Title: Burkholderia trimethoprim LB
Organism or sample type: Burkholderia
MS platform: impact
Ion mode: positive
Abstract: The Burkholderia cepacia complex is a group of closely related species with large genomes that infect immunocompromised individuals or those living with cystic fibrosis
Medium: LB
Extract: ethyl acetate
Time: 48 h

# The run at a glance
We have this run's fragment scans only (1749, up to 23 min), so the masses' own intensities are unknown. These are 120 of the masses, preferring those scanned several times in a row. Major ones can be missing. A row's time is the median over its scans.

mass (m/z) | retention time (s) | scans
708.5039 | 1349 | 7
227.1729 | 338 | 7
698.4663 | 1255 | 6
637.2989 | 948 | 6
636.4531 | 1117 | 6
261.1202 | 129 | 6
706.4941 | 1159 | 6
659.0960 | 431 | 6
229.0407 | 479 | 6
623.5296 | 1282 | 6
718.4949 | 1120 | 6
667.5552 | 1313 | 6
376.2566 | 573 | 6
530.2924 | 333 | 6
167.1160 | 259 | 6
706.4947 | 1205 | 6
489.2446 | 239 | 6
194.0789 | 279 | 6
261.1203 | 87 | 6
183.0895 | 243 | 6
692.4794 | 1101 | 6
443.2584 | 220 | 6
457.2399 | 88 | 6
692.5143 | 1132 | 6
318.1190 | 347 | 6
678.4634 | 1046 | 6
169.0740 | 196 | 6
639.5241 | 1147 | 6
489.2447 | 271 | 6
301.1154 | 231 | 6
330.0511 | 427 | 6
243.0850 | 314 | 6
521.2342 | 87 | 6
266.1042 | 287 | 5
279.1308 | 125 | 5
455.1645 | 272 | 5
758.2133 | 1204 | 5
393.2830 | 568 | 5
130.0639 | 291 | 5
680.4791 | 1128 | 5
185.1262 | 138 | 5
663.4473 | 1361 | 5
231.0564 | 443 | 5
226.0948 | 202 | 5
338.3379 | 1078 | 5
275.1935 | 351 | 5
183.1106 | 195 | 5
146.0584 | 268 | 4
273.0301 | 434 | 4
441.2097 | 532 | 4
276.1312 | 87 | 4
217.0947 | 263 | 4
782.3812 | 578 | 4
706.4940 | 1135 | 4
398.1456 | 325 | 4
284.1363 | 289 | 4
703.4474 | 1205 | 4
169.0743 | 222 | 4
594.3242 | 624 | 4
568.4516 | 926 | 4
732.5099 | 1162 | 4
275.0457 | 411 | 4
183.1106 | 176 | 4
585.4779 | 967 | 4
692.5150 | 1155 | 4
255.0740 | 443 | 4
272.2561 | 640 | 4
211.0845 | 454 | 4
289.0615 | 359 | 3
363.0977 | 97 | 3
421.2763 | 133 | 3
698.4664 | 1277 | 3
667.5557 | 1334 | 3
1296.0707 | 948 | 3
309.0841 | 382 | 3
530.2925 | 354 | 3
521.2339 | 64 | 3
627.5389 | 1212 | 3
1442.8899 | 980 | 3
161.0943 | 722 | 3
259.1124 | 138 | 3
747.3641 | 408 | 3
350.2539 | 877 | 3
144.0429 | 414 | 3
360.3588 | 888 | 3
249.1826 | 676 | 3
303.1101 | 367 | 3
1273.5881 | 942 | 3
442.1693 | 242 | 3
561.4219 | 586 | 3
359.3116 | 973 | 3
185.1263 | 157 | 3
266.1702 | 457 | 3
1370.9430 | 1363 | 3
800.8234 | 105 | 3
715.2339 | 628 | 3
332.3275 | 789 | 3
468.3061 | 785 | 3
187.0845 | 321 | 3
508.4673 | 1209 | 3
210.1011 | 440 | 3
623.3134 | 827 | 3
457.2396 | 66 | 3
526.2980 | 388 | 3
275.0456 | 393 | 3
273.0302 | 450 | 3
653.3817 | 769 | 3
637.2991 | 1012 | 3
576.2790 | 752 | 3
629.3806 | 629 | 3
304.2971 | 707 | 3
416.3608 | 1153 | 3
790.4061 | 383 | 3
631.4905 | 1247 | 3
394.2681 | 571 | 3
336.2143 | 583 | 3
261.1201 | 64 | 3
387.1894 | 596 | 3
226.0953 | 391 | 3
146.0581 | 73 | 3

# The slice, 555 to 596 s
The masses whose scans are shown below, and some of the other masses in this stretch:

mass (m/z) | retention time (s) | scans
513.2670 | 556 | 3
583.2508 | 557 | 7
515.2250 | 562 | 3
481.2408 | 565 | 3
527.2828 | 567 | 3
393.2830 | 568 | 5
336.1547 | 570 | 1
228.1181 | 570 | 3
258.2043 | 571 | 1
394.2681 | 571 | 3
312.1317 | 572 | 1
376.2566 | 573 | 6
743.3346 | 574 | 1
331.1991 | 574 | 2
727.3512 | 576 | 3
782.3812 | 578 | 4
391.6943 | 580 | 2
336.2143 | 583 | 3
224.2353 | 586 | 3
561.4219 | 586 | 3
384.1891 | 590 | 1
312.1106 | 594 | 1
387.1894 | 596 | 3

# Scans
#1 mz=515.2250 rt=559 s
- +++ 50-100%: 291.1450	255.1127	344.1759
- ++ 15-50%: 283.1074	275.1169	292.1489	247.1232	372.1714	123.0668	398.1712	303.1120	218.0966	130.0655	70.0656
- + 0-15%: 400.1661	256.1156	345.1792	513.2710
Likely formula C29H30N4O5 ([M+H]+, ion C29H31N4O5+). (p = 0.83). Likely class: Carboxylic acids and derivatives.
Assigned peaks:
- m/z 400.1661 C24H22N3O3+
- m/z 398.1712 C21H24N3O5+
- m/z 372.1714 C23H22N3O2+
- m/z 344.1759 C22H22N3O+
- m/z 303.1120 C19H15N2O2+
- m/z 291.1450 C14H19N4O3+
- m/z 283.1074 C16H15N2O3+
- m/z 275.1169 C18H15N2O+
- m/z 255.1127 C15H15N2O2+
- m/z 247.1232 C17H15N2+
- m/z 218.0966 C16H12N+
- m/z 130.0655 C9H8N+
- m/z 123.0668 C5H7N4+
- m/z 70.0656 C4H8N+

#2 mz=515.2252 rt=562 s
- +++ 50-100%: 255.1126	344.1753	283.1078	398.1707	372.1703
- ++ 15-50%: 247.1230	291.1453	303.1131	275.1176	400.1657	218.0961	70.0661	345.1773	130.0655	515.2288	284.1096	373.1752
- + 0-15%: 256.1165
Likely formula C29H30N4O5 ([M+H]+, ion C29H31N4O5+). (p = 0.86).
Assigned peaks:
- m/z 515.2288 C29H31N4O5+ precursor
- m/z 400.1657 C24H22N3O3+
- m/z 398.1707 C21H24N3O5+
- m/z 372.1703 C23H22N3O2+
- m/z 344.1753 C22H22N3O+
- m/z 303.1131 C19H15N2O2+
- m/z 291.1453 C14H19N4O3+
- m/z 283.1078 C16H15N2O3+
- m/z 275.1176 C18H15N2O+
- m/z 255.1126 C15H15N2O2+
- m/z 247.1230 C17H15N2+
- m/z 218.0961 C16H12N+
- m/z 130.0655 C9H8N+
- m/z 70.0661 C4H8N+

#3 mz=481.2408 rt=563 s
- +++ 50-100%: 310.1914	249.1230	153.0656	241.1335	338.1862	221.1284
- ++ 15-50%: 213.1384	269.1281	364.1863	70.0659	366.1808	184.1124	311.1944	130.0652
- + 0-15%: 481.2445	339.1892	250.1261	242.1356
Likely formula C26H32N4O5 ([M+H]+, ion C26H33N4O5+). (p = 0.85). Likely class: Carboxylic acids and derivatives.
Assigned peaks:
- m/z 481.2445 C26H33N4O5+ precursor
- m/z 366.1808 C21H24N3O3+
- m/z 364.1863 C18H26N3O5+
- m/z 338.1862 C20H24N3O2+
- m/z 310.1914 C19H24N3O+
- m/z 269.1281 C16H17N2O2+
- m/z 249.1230 C13H17N2O3+
- m/z 241.1335 C15H17N2O+
- m/z 221.1284 C12H17N2O2+
- m/z 213.1384 C14H17N2+
- m/z 184.1124 C13H14N+
- m/z 153.0656 C7H9N2O2+
- m/z 130.0652 C9H8N+
- m/z 70.0659 C4H8N+

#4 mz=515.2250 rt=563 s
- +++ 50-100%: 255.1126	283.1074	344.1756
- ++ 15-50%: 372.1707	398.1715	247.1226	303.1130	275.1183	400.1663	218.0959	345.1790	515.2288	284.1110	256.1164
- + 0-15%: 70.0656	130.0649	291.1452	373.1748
Likely formula C29H30N4O5 ([M+H]+, ion C29H31N4O5+). (p = 0.87). Likely class: Carboxylic acids and derivatives.
Assigned peaks:
- m/z 515.2288 C29H31N4O5+ precursor
- m/z 400.1663 C24H22N3O3+
- m/z 398.1715 C21H24N3O5+
- m/z 372.1707 C23H22N3O2+
- m/z 344.1756 C22H22N3O+
- m/z 303.1130 C19H15N2O2+
- m/z 291.1452 C14H19N4O3+
- m/z 283.1074 C16H15N2O3+
- m/z 275.1183 C18H15N2O+
- m/z 255.1126 C15H15N2O2+
- m/z 247.1226 C17H15N2+
- m/z 218.0959 C16H12N+
- m/z 130.0649 C9H8N+
- m/z 70.0656 C4H8N+

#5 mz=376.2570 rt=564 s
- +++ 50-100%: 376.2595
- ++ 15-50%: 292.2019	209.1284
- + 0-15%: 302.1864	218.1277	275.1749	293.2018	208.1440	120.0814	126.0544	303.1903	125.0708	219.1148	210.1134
Tentatively CC(C)(C)C(=O)Nc1cc(NC(=O)C(C)(C)C)cc(NC(=O)C(C)(C)C)c1 (C21H33N3O3, [M+H]+). (p = 0.69).
Candidates for C21H33N3O3 [M+H]+, with the chance of each:
- 0.69 CC(C)(C)C(=O)Nc1cc(NC(=O)C(C)(C)C)cc(NC(=O)C(C)(C)C)c1
- 0.31 none of these
Assigned peaks:
- m/z 376.2595 C21H34N3O3+ precursor
- m/z 302.1864 C17H24N3O2+ (C4H10O lost)
- m/z 293.2018 C20H25N2+
- m/z 292.2019 C16H26N3O2+ (C5H8O lost)
- m/z 275.1749 C16H23N2O2+
- m/z 218.1277 C12H16N3O+
- m/z 210.1134 C11H16NO3+
- m/z 209.1284 C11H17N2O2+
- m/z 208.1440 C11H18N3O+
- m/z 126.0544 C6H8NO2+
- m/z 125.0708 C6H9N2O+
- m/z 120.0814 C8H10N+

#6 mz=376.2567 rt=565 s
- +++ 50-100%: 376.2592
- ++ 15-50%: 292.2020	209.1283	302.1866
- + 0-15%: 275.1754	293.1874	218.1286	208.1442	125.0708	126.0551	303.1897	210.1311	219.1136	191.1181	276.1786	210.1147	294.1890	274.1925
Likely CC(C)(C)C(=O)Nc1cc(NC(=O)C(C)(C)C)cc(NC(=O)C(C)(C)C)c1 (C21H33N3O3, [M+H]+). (p = 0.71).
Candidates for C21H33N3O3 [M+H]+, with the chance of each:
- 0.71 CC(C)(C)C(=O)Nc1cc(NC(=O)C(C)(C)C)cc(NC(=O)C(C)(C)C)c1
- 0.29 none of these
Assigned peaks:
- m/z 376.2592 C21H34N3O3+ precursor
- m/z 302.1866 C17H24N3O2+ (C4H10O lost)
- m/z 293.1874 C19H23N3+•
- m/z 292.2020 C16H26N3O2+ (C5H8O lost)
- m/z 275.1754 C16H23N2O2+
- m/z 219.1136 C12H15N2O2+
- m/z 218.1286 C12H16N3O+
- m/z 209.1283 C11H17N2O2+
- m/z 208.1442 C11H18N3O+
- m/z 191.1181 C11H15N2O+
- m/z 126.0551 C6H8NO2+
- m/z 125.0708 C6H9N2O+

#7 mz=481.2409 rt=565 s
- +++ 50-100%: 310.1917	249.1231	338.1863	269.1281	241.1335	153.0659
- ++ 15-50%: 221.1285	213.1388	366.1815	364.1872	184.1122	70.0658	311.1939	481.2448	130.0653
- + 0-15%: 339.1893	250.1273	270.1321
Likely formula C26H32N4O5 ([M+H]+, ion C26H33N4O5+). (p = 0.85).
Assigned peaks:
- m/z 481.2448 C26H33N4O5+ precursor
- m/z 366.1815 C21H24N3O3+
- m/z 364.1872 C18H26N3O5+
- m/z 338.1863 C20H24N3O2+
- m/z 310.1917 C19H24N3O+
- m/z 269.1281 C16H17N2O2+
- m/z 249.1231 C13H17N2O3+
- m/z 241.1335 C15H17N2O+
- m/z 221.1285 C12H17N2O2+
- m/z 213.1388 C14H17N2+
- m/z 184.1122 C13H14N+
- m/z 153.0659 C7H9N2O2+
- m/z 130.0653 C9H8N+
- m/z 70.0658 C4H8N+

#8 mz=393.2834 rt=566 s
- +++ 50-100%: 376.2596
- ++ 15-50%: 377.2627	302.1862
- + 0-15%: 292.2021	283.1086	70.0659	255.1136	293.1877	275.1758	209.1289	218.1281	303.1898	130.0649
Comes out with scan 6, and together they fit one molecule, C21H33N3O3, as [M+H]+ there and [M+NH4]+ here. The ion is then C21H37N4O3+.
Candidates for C21H33N3O3 [M+NH4]+, with the chance of each:
- 0.51 CC(C)(C)C(=O)Nc1cc(NC(=O)C(C)(C)C)cc(NC(=O)C(C)(C)C)c1
- 0.05 N-[3,5-bis(2-methylbutanoylamino)phenyl]-2-methylbutanamide, CCC(C)C(=O)Nc1cc(NC(=O)C(C)CC)cc(NC(=O)C(C)CC)c1
- 0.44 none of these
Assigned peaks:
- m/z 376.2596 C21H34N3O3+ (NH3 lost)
- m/z 302.1862 C19H26O3+•
- m/z 292.2021 C16H26N3O2+
- m/z 275.1758 C16H23N2O2+
- m/z 218.1281 C12H16N3O+
- m/z 209.1289 C11H17N2O2+
- m/z 70.0659 C4H8N+

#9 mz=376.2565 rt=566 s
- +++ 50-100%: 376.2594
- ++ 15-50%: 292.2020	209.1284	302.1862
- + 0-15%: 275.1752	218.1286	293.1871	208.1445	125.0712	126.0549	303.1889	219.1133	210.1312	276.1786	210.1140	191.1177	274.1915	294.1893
Composition C21H34N3O3+; not identified further. (p = 0.94). Likely class: Benzene and substituted derivatives.
Assigned peaks:
- m/z 376.2594 C21H34N3O3+ precursor
- m/z 302.1862 C17H24N3O2+ (C4H10O lost)
- m/z 293.1871 C16H25N2O3+ (C5H9N lost)
- m/z 292.2020 C16H26N3O2+ (C5H8O lost)
- m/z 275.1752 C16H23N2O2+
- m/z 274.1915 C16H24N3O+
- m/z 219.1133 C12H15N2O2+
- m/z 218.1286 C12H16N3O+
- m/z 209.1284 C11H17N2O2+
- m/z 208.1445 C11H18N3O+
- m/z 191.1177 C11H15N2O+
- m/z 126.0549 C6H8NO2+
- m/z 125.0712 C6H9N2O+

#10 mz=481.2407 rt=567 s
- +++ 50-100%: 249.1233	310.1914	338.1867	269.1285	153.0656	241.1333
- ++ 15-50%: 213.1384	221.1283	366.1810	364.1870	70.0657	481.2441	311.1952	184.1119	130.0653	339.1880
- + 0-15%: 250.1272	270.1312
Likely formula C26H32N4O5 ([M+H]+, ion C26H33N4O5+). (p = 0.86). Likely class: Carboxylic acids and derivatives.
Assigned peaks:
- m/z 481.2441 C26H33N4O5+ precursor
- m/z 366.1810 C21H24N3O3+
- m/z 364.1870 C18H26N3O5+
- m/z 338.1867 C20H24N3O2+
- m/z 310.1914 C19H24N3O+
- m/z 269.1285 C16H17N2O2+
- m/z 249.1233 C13H17N2O3+
- m/z 241.1333 C15H17N2O+
- m/z 221.1283 C12H17N2O2+
- m/z 213.1384 C14H17N2+
- m/z 184.1119 C13H14N+
- m/z 153.0656 C7H9N2O2+
- m/z 130.0653 C9H8N+
- m/z 70.0657 C4H8N+

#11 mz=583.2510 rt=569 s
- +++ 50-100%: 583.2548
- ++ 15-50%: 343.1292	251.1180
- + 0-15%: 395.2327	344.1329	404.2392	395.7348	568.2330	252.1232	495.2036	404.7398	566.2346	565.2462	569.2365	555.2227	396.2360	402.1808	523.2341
Ion formula probably C33H35N4O6+. (p = 0.51).
Candidates for C33H34N4O6 [M+H]+, with the chance of each:
- 0.08 C=CC1=C(C=c2[nH]c(=CC3=NC(=CC4=NC(=O)C(C)=C4CCC(=O)O)C(CCC(=O)O)=C3C)c(C=C)c2C)NC(=O)C1C
- 0.06 C=CC1=C(C)C(C=c2[nH]c(=Cc3[nH]c(C=C4NC(=O)C(C)=C4CCC(=O)O)c(CCC(=O)O)c3C)c(C=C)c2C)=NC1=O
- 0.03 C=CC1=C(C)C(=Cc2[nH]c(C=c3[nH]c(=CC4=NC(=O)C(C)=C4CCC(=O)O)c(CCC(=O)O)c3C)c(C)c2C=C)NC1=O (in silico)
- 0.83 none of these
Assigned peaks:
- m/z 583.2548 C33H35N4O6+ precursor
- m/z 568.2330 C32H32N4O6+•
- m/z 565.2462 C33H33N4O5+ (H2O lost)
- m/z 555.2227 C31H31N4O6+ (C2H4 lost)
- m/z 495.2036 C29H27N4O4+ (C4H8O2 lost)
- m/z 404.2392 C30H30N+
- m/z 343.1292 C18H19N2O5+
- m/z 251.1180 C16H15N2O+

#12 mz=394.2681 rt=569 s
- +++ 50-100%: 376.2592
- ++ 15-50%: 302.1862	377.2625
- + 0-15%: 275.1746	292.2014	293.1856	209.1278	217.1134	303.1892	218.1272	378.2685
Likely formula C21H35N3O4 ([M+H]+, ion C21H36N3O4+). (p = 0.81).
Candidates for C21H35N3O4 [M+H]+, with the chance of each:
- 0.10 CC(C)(C)C(=O)NCC1OC(Cc2cc(CN3CCCCC3)on2)CCC1O (in silico)
- 0.90 none of these
Assigned peaks:
- m/z 376.2592 C21H34N3O3+ (H2O lost)
- m/z 302.1862 C19H26O3+•
- m/z 293.1856 C16H25N2O3+
- m/z 292.2014 C16H26N3O2+
- m/z 275.1746 C16H23N2O2+
- m/z 209.1278 C11H17N2O2+

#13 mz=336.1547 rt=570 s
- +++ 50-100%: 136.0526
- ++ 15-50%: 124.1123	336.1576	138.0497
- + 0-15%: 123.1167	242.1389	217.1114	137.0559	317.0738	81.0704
Composition C19H23NNaO3+; not identified further. Another ion of the same compound would help confirm this. (p = 0.97).
Assigned peaks:
- m/z 336.1576 C19H23NNaO3+ precursor
- m/z 136.0526 C8H8O2+•
- m/z 124.1123 C8H14N+
- m/z 123.1167 C9H15+
- m/z 81.0704 C6H9+

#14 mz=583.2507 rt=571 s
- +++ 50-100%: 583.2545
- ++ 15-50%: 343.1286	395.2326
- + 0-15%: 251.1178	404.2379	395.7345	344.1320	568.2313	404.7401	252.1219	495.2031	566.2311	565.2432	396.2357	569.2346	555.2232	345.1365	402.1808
Ion formula probably C33H35N4O6+. (p = 0.51).
Candidates for C33H34N4O6 [M+H]+, with the chance of each:
- 0.08 C=CC1=C(C=c2[nH]c(=CC3=NC(=CC4=NC(=O)C(C)=C4CCC(=O)O)C(CCC(=O)O)=C3C)c(C=C)c2C)NC(=O)C1C
- 0.06 C=CC1=C(C)C(C=c2[nH]c(=Cc3[nH]c(C=C4NC(=O)C(C)=C4CCC(=O)O)c(CCC(=O)O)c3C)c(C=C)c2C)=NC1=O
- 0.03 C=CC1=C(C)C(=Cc2[nH]c(C=c3[nH]c(=CC4=NC(=O)C(C)=C4CCC(=O)O)c(CCC(=O)O)c3C)c(C)c2C=C)NC1=O (in silico)
- 0.83 none of these
Assigned peaks:
- m/z 583.2545 C33H35N4O6+ precursor
- m/z 568.2313 C32H32N4O6+•
- m/z 566.2311 C33H32N3O6+ (NH3 lost)
- m/z 565.2432 C33H33N4O5+ (H2O lost)
- m/z 555.2232 C31H31N4O6+ (C2H4 lost)
- m/z 495.2031 C29H27N4O4+ (C4H8O2 lost)
- m/z 404.2379 C30H30N+
- m/z 343.1286 C18H19N2O5+
- m/z 251.1178 C16H15N2O+

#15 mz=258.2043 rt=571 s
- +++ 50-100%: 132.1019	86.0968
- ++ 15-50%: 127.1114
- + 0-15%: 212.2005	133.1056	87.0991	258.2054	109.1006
Likely formula C14H27NO3 ([M+H]+, ion C14H28NO3+). (p = 1.00). Likely class: Carboxylic acids and derivatives.
Candidates for C14H27NO3 [M+H]+, with the chance of each:
- 0.14 Leu-C8:0, CCCCCCCC(=O)NC(CC(C)C)C(=O)O
- 0.06 3-methyl-2-(octanoylamino)pentanoic acid, CCCCCCCC(=O)NC(C(=O)O)C(C)CC (in silico)
- 0.80 none of these
Assigned peaks:
- m/z 258.2054 C14H28NO3+ precursor
- m/z 212.2005 C13H26NO+ (CH2O2 lost)
- m/z 132.1019 C6H14NO2+
- m/z 127.1114 C8H15O+
- m/z 86.0968 C5H12N+

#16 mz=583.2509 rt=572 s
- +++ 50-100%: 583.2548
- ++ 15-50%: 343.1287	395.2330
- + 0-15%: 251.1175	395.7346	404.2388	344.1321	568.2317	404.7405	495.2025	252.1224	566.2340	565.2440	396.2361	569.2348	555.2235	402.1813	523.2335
Ion formula probably C33H35N4O6+. (p = 0.51).
Candidates for C33H34N4O6 [M+H]+, with the chance of each:
- 0.08 C=CC1=C(C=c2[nH]c(=CC3=NC(=CC4=NC(=O)C(C)=C4CCC(=O)O)C(CCC(=O)O)=C3C)c(C=C)c2C)NC(=O)C1C
- 0.06 C=CC1=C(C)C(C=c2[nH]c(=Cc3[nH]c(C=C4NC(=O)C(C)=C4CCC(=O)O)c(CCC(=O)O)c3C)c(C=C)c2C)=NC1=O
- 0.03 C=CC1=C(C)C(=Cc2[nH]c(C=c3[nH]c(=CC4=NC(=O)C(C)=C4CCC(=O)O)c(CCC(=O)O)c3C)c(C)c2C=C)NC1=O (in silico)
- 0.83 none of these
Assigned peaks:
- m/z 583.2548 C33H35N4O6+ precursor
- m/z 568.2317 C32H32N4O6+•
- m/z 565.2440 C33H33N4O5+ (H2O lost)
- m/z 555.2235 C31H31N4O6+ (C2H4 lost)
- m/z 495.2025 C29H27N4O4+ (C4H8O2 lost)
- m/z 404.2388 C30H30N+
- m/z 343.1287 C18H19N2O5+
- m/z 251.1175 C16H15N2O+

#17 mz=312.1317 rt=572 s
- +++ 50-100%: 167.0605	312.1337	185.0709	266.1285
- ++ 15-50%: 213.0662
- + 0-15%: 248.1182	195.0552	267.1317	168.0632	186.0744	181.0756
Tentatively CC(C)C(NC(=O)c1cc2c(cn1)[nH]c1ccccc12)C(=O)O (C17H17N3O3, [M+H]+). (p = 0.58).
Candidates for C17H17N3O3 [M+H]+, with the chance of each:
- 0.58 CC(C)C(NC(=O)c1cc2c(cn1)[nH]c1ccccc12)C(=O)O
- 0.05 CC(C)C(NC(=O)c1nccc2c1[nH]c1ccccc12)C(=O)O (in silico)
- 0.37 none of these
Assigned peaks:
- m/z 312.1337 C17H18N3O3+ precursor
- m/z 266.1285 C16H16N3O+ (CH2O2 lost)
- m/z 248.1182 C16H14N3+ (CH2O2 + H2O lost)
- m/z 213.0662 C12H9N2O2+ (C5H9NO lost)
- m/z 195.0552 C12H7N2O+
- m/z 185.0709 C11H9N2O+
- m/z 181.0756 C12H9N2+
- m/z 167.0605 C11H7N2+

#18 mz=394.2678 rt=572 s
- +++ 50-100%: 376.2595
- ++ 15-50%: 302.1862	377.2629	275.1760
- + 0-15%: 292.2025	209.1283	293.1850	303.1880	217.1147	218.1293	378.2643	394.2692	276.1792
Likely formula C21H35N3O4 ([M+H]+, ion C21H36N3O4+). (p = 0.81).
Candidates for C21H35N3O4 [M+H]+, with the chance of each:
- 0.10 CC(C)(C)C(=O)NCC1OC(Cc2cc(CN3CCCCC3)on2)CCC1O (in silico)
- 0.90 none of these
Assigned peaks:
- m/z 394.2692 C21H36N3O4+ precursor
- m/z 376.2595 C21H34N3O3+ (H2O lost)
- m/z 302.1862 C19H26O3+•
- m/z 293.1850 C16H25N2O3+
- m/z 292.2025 C16H26N3O2+
- m/z 275.1760 C16H23N2O2+
- m/z 218.1293 C12H16N3O+
- m/z 209.1283 C11H17N2O2+

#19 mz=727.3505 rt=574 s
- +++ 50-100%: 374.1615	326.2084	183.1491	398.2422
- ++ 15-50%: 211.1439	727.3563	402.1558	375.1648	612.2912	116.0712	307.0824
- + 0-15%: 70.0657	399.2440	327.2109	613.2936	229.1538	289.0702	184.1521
Low-mass fragments fit 116.0712 C5H10NO2+, 70.0657 C4H8N+. No formula scored well. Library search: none.

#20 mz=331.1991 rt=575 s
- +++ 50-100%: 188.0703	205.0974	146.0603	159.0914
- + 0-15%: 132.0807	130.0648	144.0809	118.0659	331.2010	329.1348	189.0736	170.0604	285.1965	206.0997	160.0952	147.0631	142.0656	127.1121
Trp-C8:0, C19H26N2O3, [M+H]+, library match (level 2). SMILES CCCCCCCC(=O)NC(Cc1c[nH]c2ccccc12)C(=O)O.
Assigned peaks:
- m/z 331.2010 C19H27N2O3+ precursor
- m/z 285.1965 C18H25N2O+ (CH2O2 lost)
- m/z 205.0974 C11H13N2O2+
- m/z 188.0703 C11H10NO2+
- m/z 170.0604 C11H8NO+
- m/z 159.0914 C10H11N2+ tryptophan immonium
- m/z 146.0603 C9H8NO+
- m/z 144.0809 C10H10N+
- m/z 142.0656 C10H8N+
- m/z 132.0807 C9H10N+
- m/z 130.0648 C9H8N+ indolylmethyl (quinolinium)
- m/z 127.1121 C8H15O+
- m/z 118.0659 C8H8N+

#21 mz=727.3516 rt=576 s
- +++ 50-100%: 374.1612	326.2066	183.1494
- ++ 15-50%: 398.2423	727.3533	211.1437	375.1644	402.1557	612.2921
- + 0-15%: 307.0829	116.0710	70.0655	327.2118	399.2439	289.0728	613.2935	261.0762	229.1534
Low-mass fragments fit 116.0710 C5H10NO2+, 70.0655 C4H8N+. No formula scored well. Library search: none.

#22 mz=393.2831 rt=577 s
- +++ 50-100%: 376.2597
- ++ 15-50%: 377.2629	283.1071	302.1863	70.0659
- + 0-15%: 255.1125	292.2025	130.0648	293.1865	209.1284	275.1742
Appears at about the same time as scan 6, and together they fit one molecule, C21H33N3O3, as [M+H]+ there and [M+NH4]+ here. Tentatively CC(C)(C)C(=O)Nc1cc(NC(=O)C(C)(C)C)cc(NC(=O)C(C)(C)C)c1 or a related isomer (C21H33N3O3, [M+NH4]+). (p = 0.51). Likely class: Benzene and substituted derivatives.
Candidates for C21H33N3O3 [M+NH4]+, with the chance of each:
- 0.50 CC(C)(C)C(=O)Nc1cc(NC(=O)C(C)(C)C)cc(NC(=O)C(C)(C)C)c1
- 0.05 N-[3,5-bis(2-methylbutanoylamino)phenyl]-2-methylbutanamide, CCC(C)C(=O)Nc1cc(NC(=O)C(C)CC)cc(NC(=O)C(C)CC)c1
- 0.45 none of these
Assigned peaks:
- m/z 376.2597 C21H34N3O3+ (NH3 lost)
- m/z 302.1863 C19H26O3+•
- m/z 293.1865 C16H25N2O3+
- m/z 292.2025 C16H26N3O2+
- m/z 275.1742 C16H23N2O2+
- m/z 209.1284 C11H17N2O2+
- m/z 130.0648 C9H8N+
- m/z 70.0659 C4H8N+

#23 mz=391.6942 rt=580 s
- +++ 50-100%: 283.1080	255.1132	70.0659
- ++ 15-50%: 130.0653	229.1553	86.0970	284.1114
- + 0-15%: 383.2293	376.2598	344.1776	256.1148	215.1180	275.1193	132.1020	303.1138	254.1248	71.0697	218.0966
Low-mass fragments fit 132.1020 C6H14NO2+, 130.0653 C9H8N+, 86.0970 C5H12N+, 70.0659 C4H8N+. Commonly read as 130.0653 (indole methylene), 86.0970 (leucine or isoleucine immonium), 70.0659 (proline immonium), though other structures fit. No formula scored well. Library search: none.

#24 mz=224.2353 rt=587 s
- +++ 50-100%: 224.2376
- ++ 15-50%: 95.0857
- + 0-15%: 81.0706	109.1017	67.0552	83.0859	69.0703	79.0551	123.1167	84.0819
Composition C15H30N+; not identified further. (p = 1.00).
Assigned peaks:
- m/z 224.2376 C15H30N+ precursor
- m/z 123.1167 C9H15+
- m/z 109.1017 C8H13+
- m/z 95.0857 C7H11+
- m/z 83.0859 C6H11+
- m/z 81.0706 C6H9+
- m/z 79.0551 C6H7+
- m/z 69.0703 C5H9+

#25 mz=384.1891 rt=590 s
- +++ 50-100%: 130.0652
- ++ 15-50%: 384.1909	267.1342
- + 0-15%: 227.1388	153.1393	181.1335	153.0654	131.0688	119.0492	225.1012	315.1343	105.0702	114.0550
Likely formula C21H25N3O4 ([M+H]+, ion C21H26N3O4+). (p = 0.95). Likely class: Carboxylic acids and derivatives.
Assigned peaks:
- m/z 384.1909 C21H26N3O4+ precursor
- m/z 315.1343 C17H19N2O4+ (C4H7N lost)
- m/z 267.1342 C13H19N2O4+
- m/z 227.1388 C11H19N2O3+
- m/z 225.1012 C14H13N2O+
- m/z 181.1335 C10H17N2O+
- m/z 153.1393 C9H17N2+
- m/z 153.0654 C7H9N2O2+
- m/z 130.0652 C9H8N+
- m/z 119.0492 C8H7O+
- m/z 105.0702 C8H9+

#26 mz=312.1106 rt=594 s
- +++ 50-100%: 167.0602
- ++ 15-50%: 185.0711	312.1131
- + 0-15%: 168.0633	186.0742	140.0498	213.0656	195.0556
Likely formula C20H13N3O ([M+H]+, ion C20H14N3O+). (p = 0.99).
Candidates for C20H13N3O [M+H]+, with the chance of each:
- 0.50 (1H-Indol-3-yl)(9H-pyrido[3,4-b]indol-1-yl)methanone, O=C(c1c[nH]c2ccccc12)c1nccc2c1[nH]c1ccccc12
- 0.12 Marinoquinoline F, O=C(c1c[nH]c2ccccc12)c1nc2ccccc2c2cc[nH]c12
- 0.38 none of these
Assigned peaks:
- m/z 312.1131 C20H14N3O+ precursor
- m/z 195.0556 C12H7N2O+
- m/z 185.0711 C11H9N2O+
- m/z 167.0602 C11H7N2+
- m/z 140.0498 C10H6N+

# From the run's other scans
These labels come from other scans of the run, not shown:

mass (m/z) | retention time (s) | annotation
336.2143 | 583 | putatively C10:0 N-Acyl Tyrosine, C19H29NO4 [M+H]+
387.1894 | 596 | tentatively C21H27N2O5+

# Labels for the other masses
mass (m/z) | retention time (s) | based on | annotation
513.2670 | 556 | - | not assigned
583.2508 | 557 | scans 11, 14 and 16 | tentatively C33H35N4O6+
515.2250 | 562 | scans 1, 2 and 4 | probably C29H30N4O5 [M+H]+
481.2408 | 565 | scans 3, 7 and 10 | probably C26H32N4O5 [M+H]+
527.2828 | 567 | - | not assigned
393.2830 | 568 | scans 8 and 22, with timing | probably [M+NH4]+ of the molecule that gives 376.2566 (C21H33N3O3), usually a lab contaminant
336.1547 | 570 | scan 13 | probably C19H23NNaO3+
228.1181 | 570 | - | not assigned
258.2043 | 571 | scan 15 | probably C14H27NO3 [M+H]+
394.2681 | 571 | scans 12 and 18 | probably C21H35N3O4 [M+H]+
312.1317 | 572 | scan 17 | tentatively CC(C)C(NC(=O)c1cc2c(cn1)[nH]c1ccccc12)C(=O)O, C17H17N3O3 [M+H]+
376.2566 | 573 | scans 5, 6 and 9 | likely CC(C)(C)C(=O)Nc1cc(NC(=O)C(C)(C)C)cc(NC(=O)C(C)(C)C)c1, C21H33N3O3 [M+H]+, usually a lab contaminant
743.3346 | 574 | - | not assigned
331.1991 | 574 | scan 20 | putatively Trp-C8:0, C19H26N2O3 [M+H]+
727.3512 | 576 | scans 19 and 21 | not assigned
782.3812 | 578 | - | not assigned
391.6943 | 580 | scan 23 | not assigned
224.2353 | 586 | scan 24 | C15H30N+
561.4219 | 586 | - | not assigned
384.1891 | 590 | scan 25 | probably C21H25N3O4 [M+H]+
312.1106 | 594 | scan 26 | probably C20H13N3O [M+H]+

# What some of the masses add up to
- At 573 s, 2 masses probably come from one molecule, likely CC(C)(C)C(=O)Nc1cc(NC(=O)C(C)(C)C)cc(NC(=O)C(C)(C)C)c1 (C21H33N3O3), usually a lab contaminant: 376.2566 [M+H]+ and 393.2830 [M+NH4]+.